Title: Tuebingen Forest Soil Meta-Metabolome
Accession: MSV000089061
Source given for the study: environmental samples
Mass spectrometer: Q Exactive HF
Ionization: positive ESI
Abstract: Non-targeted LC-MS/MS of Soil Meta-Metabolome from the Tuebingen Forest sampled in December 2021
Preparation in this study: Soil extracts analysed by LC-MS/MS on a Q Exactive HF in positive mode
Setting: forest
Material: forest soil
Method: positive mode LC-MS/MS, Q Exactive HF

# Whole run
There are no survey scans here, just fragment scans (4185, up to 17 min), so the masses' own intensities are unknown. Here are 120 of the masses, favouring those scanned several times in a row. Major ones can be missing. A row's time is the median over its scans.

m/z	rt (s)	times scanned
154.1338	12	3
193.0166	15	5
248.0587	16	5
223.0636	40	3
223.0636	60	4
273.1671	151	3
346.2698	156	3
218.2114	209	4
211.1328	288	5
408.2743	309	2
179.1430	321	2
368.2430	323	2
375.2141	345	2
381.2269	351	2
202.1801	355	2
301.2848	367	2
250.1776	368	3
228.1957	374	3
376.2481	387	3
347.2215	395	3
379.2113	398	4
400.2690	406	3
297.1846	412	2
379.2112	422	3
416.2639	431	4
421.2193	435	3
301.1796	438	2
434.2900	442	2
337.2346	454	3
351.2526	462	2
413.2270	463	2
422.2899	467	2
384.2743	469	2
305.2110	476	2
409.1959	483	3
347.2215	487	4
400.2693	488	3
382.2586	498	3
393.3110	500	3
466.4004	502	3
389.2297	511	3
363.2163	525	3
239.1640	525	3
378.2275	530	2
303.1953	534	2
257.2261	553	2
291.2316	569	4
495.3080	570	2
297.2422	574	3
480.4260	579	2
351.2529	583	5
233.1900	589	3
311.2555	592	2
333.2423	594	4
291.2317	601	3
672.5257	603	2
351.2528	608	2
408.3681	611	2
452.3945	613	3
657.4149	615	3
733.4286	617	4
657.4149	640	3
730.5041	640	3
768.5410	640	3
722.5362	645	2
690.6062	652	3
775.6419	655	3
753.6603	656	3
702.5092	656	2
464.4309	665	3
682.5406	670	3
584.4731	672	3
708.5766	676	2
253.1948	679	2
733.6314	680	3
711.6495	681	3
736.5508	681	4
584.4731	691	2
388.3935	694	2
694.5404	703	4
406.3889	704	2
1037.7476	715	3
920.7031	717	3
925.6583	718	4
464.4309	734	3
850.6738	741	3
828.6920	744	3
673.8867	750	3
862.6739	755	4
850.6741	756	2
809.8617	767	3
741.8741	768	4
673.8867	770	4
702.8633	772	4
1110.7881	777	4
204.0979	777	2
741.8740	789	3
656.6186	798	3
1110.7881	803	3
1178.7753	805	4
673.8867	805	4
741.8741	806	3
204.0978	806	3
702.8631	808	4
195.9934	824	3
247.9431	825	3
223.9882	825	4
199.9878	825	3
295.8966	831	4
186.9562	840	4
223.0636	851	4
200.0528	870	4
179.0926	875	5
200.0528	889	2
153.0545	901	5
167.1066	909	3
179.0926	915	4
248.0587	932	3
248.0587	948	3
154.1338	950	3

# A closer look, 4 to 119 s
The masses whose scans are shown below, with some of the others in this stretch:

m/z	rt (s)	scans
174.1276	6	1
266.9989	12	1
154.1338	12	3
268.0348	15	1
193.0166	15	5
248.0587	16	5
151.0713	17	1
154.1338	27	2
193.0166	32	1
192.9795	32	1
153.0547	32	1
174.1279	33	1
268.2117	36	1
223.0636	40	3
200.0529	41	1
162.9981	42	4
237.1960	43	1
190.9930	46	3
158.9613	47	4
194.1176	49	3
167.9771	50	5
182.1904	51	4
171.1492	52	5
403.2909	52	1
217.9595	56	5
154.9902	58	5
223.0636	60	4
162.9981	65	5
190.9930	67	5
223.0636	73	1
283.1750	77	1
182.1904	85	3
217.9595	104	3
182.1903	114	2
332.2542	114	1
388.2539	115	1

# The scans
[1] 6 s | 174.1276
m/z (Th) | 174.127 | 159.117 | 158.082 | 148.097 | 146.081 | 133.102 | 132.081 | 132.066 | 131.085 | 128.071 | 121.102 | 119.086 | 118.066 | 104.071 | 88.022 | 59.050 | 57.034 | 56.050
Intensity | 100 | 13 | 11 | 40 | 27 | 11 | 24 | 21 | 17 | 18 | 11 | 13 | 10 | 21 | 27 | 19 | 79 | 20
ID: Tentative composition C12H16N+. Some main peaks are unassigned, so the spectrum may be mixed.

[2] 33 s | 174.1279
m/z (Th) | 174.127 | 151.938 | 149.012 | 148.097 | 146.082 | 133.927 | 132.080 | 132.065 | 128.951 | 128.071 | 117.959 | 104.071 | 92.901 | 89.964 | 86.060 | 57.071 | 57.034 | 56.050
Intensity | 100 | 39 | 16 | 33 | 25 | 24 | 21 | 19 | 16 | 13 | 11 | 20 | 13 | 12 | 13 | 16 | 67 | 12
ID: Tentative composition C12H16N+. This scan alone may not settle the call. Some main peaks are unassigned, so the spectrum may be mixed.

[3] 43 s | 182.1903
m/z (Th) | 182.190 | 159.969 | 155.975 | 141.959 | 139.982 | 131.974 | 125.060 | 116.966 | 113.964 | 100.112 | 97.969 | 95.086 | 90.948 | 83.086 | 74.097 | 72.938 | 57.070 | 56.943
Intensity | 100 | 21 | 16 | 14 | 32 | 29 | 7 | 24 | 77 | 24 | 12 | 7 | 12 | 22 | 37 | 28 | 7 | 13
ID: Tentative composition C12H24N+. Some main peaks are unassigned, so the spectrum may be mixed.

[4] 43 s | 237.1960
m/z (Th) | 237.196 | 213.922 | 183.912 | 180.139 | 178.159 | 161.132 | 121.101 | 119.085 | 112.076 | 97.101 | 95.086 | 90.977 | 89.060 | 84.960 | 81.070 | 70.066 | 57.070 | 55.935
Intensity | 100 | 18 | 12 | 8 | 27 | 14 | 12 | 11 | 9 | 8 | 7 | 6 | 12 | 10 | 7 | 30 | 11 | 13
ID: C14H25N2O+; most likely C14H24N2O as [M+H]+. No structure assigned. This scan alone may not settle the call.
Assigned peaks: 57.070 = C4H9+; 70.066 = C4H8N+; 81.070 = C6H9+; 95.086 = C7H11+; 97.101 = C7H13+; 112.076 = C6H10NO+; 119.085 = C9H11+; 161.132 = C12H17+; 178.159 = C12H20N+; 180.139 = C11H18NO+; 237.196 = precursor

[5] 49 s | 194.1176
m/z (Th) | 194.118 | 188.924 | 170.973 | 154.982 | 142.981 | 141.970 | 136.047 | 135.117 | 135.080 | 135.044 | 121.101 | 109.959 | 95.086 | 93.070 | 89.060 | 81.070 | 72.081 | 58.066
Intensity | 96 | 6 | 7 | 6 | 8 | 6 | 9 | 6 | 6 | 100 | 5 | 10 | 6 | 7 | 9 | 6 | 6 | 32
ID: C11H16NO2+; most likely C11H15NO2 as [M+H]+. No structure assigned.
Assigned peaks: 58.066 = C3H8N+; 72.081 = C4H10N+; 81.070 = C6H9+; 93.070 = C7H9+; 95.086 = C7H11+; 135.044 = C8H7O2+; 135.080 = C9H11O+; 135.117 = C10H15+; 194.118 = precursor

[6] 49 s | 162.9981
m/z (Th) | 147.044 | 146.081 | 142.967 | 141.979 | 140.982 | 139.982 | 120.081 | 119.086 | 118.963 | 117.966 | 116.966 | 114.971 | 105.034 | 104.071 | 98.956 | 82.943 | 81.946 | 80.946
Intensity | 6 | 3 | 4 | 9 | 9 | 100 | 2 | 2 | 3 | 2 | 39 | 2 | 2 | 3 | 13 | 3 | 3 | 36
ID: Reads as inorganic or metal-containing ion.

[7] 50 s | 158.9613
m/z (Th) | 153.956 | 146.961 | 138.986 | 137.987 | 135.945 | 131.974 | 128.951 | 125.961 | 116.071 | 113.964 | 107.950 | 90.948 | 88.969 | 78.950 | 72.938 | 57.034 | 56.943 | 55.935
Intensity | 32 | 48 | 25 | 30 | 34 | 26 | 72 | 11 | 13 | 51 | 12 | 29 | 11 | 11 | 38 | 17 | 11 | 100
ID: Reads as salt cluster ion.

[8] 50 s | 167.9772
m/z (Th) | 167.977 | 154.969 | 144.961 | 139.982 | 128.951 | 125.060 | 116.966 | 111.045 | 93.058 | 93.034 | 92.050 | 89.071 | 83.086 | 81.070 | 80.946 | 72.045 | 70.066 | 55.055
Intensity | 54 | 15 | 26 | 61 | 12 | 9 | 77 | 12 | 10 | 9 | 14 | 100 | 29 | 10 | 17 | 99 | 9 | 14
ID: Precursor loses CO to 139.982.

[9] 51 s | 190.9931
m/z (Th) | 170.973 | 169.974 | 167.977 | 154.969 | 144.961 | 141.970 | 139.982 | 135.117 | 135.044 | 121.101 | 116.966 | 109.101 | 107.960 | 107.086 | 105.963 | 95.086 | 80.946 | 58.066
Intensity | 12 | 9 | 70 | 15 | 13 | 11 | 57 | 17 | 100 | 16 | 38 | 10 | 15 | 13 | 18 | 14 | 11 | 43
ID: Reads as inorganic or metal-containing ion.

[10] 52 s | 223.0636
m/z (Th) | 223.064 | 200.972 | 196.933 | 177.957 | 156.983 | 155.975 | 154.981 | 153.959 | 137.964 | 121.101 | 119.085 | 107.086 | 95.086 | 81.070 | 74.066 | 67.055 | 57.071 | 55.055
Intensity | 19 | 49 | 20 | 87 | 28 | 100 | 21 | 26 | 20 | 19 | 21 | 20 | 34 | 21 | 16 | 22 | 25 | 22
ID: Reads as inorganic or metal-containing ion. This scan alone may not settle the call.

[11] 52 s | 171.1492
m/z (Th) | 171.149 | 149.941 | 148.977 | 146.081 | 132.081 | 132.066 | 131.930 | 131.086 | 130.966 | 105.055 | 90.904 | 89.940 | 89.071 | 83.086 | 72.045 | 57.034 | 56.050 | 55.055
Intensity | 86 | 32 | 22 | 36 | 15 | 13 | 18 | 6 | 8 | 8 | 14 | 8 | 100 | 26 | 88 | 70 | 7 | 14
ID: C9H19N2O+; most likely C9H18N2O as [M+H]+. No structure assigned.
Assigned peaks: 55.055 = C4H7+; 56.050 = C3H6N+; 57.034 = C3H5O+; 72.045 = C3H6NO+; 83.086 = C6H11+; 89.071 = C3H9N2O+; 171.149 = precursor

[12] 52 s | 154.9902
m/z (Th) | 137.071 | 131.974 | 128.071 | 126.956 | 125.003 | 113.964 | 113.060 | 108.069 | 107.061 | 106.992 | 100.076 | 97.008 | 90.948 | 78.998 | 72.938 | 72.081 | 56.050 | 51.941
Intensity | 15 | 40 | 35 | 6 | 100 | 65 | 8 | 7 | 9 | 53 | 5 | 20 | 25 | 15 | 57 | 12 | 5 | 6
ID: Reads as iron adduct ion (FeC4H7N2O+).

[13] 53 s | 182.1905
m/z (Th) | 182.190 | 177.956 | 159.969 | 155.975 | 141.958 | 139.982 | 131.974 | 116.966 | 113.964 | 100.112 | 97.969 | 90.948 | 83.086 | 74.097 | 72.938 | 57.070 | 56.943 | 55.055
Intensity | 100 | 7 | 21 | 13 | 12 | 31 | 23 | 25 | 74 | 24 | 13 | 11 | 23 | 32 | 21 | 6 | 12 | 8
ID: Tentative composition C12H24N+. Some main peaks are unassigned, so the spectrum may be mixed.

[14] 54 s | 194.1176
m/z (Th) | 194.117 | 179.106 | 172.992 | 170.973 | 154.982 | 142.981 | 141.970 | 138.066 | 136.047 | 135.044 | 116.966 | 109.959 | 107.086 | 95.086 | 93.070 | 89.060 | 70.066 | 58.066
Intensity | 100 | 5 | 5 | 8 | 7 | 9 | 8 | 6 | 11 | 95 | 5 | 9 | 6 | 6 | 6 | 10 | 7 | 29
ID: C11H16NO2+; most likely C11H15NO2 as [M+H]+. No structure assigned.
Assigned peaks: 58.066 = C3H8N+; 70.066 = C4H8N+; 93.070 = C7H9+; 95.086 = C7H11+; 107.086 = C8H11+; 135.044 = C8H7O2+; 194.117 = precursor

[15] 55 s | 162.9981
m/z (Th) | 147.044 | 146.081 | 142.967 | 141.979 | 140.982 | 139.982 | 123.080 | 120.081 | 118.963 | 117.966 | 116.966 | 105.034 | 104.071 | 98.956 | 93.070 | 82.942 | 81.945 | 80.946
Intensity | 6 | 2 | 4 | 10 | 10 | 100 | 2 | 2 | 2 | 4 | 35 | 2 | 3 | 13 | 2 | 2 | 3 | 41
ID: Reads as inorganic or metal-containing ion.

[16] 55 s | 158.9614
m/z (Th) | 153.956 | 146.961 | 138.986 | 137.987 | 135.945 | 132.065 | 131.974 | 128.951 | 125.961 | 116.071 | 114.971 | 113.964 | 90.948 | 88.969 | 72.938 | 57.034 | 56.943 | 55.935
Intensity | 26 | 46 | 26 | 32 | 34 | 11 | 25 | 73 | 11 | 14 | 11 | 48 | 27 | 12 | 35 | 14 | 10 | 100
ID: Reads as salt cluster ion.

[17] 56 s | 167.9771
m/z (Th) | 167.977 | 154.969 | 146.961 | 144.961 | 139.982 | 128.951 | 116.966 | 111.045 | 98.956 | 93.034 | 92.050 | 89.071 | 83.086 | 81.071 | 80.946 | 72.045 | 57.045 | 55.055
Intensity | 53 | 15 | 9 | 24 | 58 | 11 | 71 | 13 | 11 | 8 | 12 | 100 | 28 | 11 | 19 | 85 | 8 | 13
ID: Precursor loses CO to 139.982.

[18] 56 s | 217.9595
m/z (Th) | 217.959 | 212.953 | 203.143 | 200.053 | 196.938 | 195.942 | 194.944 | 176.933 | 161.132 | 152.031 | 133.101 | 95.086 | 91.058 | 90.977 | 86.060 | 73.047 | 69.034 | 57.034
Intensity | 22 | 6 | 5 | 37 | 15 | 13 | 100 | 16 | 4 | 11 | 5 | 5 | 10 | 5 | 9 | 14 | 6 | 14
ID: Reads as inorganic or metal-containing ion. This scan alone may not settle the call.

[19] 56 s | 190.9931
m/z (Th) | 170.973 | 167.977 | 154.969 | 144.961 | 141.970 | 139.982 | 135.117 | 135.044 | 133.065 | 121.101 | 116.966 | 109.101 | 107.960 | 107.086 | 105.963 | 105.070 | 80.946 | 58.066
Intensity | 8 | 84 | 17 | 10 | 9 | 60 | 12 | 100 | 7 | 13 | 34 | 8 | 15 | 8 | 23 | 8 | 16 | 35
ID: Reads as inorganic or metal-containing ion.

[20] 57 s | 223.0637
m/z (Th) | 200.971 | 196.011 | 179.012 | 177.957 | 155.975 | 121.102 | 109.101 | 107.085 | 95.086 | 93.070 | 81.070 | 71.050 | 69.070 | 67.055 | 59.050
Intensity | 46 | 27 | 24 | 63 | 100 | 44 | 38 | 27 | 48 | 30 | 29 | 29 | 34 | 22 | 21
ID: Reads as inorganic or metal-containing ion. This scan alone may not settle the call.

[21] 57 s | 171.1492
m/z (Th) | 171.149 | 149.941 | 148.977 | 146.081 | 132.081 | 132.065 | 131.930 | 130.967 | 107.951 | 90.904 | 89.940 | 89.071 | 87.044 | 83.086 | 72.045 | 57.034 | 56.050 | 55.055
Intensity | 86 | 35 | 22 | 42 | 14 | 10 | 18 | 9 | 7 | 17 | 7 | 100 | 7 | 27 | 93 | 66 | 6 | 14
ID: C9H19N2O+; most likely C9H18N2O as [M+H]+. No structure assigned.
Assigned peaks: 55.055 = C4H7+; 56.050 = C3H6N+; 57.034 = C3H5O+; 72.045 = C3H6NO+; 83.086 = C6H11+; 89.071 = C3H9N2O+; 171.149 = precursor

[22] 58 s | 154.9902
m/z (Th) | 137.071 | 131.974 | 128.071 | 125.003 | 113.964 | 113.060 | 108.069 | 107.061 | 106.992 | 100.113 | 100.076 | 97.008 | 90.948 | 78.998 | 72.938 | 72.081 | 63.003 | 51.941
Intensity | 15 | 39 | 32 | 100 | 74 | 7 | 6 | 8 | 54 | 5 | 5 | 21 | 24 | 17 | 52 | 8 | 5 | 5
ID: Reads as iron adduct ion (FeC4H7N2O+).

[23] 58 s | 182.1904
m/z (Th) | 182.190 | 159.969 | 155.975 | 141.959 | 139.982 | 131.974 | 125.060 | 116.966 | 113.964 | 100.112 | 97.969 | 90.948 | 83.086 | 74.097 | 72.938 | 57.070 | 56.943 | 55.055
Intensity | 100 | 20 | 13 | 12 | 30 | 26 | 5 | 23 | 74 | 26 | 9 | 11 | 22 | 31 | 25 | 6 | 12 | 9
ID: Tentative composition C12H24N+. Some main peaks are unassigned, so the spectrum may be mixed.

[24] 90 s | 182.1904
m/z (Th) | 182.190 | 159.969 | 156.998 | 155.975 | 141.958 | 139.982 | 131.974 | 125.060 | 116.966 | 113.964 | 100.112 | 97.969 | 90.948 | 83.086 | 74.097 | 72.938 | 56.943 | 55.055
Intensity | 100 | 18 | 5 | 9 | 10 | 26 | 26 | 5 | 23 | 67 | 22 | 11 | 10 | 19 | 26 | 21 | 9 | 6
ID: Tentative composition C12H24N+. Some main peaks are unassigned, so the spectrum may be mixed.

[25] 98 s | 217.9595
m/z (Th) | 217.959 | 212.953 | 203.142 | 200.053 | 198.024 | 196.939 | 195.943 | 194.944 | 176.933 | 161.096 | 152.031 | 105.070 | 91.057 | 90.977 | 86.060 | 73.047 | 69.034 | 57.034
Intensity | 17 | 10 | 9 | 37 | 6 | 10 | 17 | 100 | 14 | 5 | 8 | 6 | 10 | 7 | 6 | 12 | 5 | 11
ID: Reads as inorganic or metal-containing ion. This scan alone may not settle the call.

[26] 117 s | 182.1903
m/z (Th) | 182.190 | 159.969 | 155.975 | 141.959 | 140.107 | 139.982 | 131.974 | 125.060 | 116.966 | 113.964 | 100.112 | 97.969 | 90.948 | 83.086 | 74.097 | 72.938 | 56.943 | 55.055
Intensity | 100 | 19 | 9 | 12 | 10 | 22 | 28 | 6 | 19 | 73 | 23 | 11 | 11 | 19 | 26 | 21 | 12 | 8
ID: Tentative composition C12H24N+. Some main peaks are unassigned, so the spectrum may be mixed.

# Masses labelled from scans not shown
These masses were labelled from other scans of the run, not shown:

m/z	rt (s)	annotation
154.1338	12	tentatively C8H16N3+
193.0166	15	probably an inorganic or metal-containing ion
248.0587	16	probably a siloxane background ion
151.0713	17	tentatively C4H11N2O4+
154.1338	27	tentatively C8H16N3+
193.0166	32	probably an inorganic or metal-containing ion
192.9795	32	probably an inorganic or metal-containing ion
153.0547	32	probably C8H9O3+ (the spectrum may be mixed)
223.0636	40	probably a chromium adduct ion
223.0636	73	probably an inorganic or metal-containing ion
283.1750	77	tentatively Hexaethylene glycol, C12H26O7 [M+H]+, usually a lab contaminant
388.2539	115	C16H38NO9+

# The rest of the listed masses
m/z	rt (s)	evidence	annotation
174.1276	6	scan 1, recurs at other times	tentatively C12H16N+ (the spectrum may be mixed) (perhaps background, or a peak's tail)
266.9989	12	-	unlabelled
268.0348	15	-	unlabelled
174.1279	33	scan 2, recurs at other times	tentatively C12H16N+ (the spectrum may be mixed) (perhaps background, or a peak's tail)
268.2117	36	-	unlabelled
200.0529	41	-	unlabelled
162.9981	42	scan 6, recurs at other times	probably an inorganic or metal-containing ion (perhaps background, or a peak's tail)
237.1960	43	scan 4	probably C14H24N2O [M+H]+
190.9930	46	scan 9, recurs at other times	probably an inorganic or metal-containing ion (perhaps background, or a peak's tail)
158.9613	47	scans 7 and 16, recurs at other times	probably a salt cluster ion (perhaps background, or a peak's tail)
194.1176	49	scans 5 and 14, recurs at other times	probably C11H15NO2 [M+H]+ (perhaps background, or a peak's tail)
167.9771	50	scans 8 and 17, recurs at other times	unlabelled (perhaps background, or a peak's tail)
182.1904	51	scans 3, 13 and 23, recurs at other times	tentatively C12H24N+ (the spectrum may be mixed) (perhaps background, or a peak's tail)
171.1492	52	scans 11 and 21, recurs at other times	probably C9H18N2O [M+H]+ (perhaps background, or a peak's tail)
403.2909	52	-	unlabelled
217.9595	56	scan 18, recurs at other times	probably an inorganic or metal-containing ion (perhaps background, or a peak's tail)
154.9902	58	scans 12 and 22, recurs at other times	probably an iron adduct ion (perhaps background, or a peak's tail)
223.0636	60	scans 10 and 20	probably an inorganic or metal-containing ion
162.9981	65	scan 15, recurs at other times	probably an inorganic or metal-containing ion (perhaps background, or a peak's tail)
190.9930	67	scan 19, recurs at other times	probably an inorganic or metal-containing ion (perhaps background, or a peak's tail)
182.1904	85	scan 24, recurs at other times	tentatively C12H24N+ (the spectrum may be mixed) (perhaps background, or a peak's tail)
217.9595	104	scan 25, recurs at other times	probably an inorganic or metal-containing ion (perhaps background, or a peak's tail)
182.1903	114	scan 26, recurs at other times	tentatively C12H24N+ (the spectrum may be mixed) (perhaps background, or a peak's tail)
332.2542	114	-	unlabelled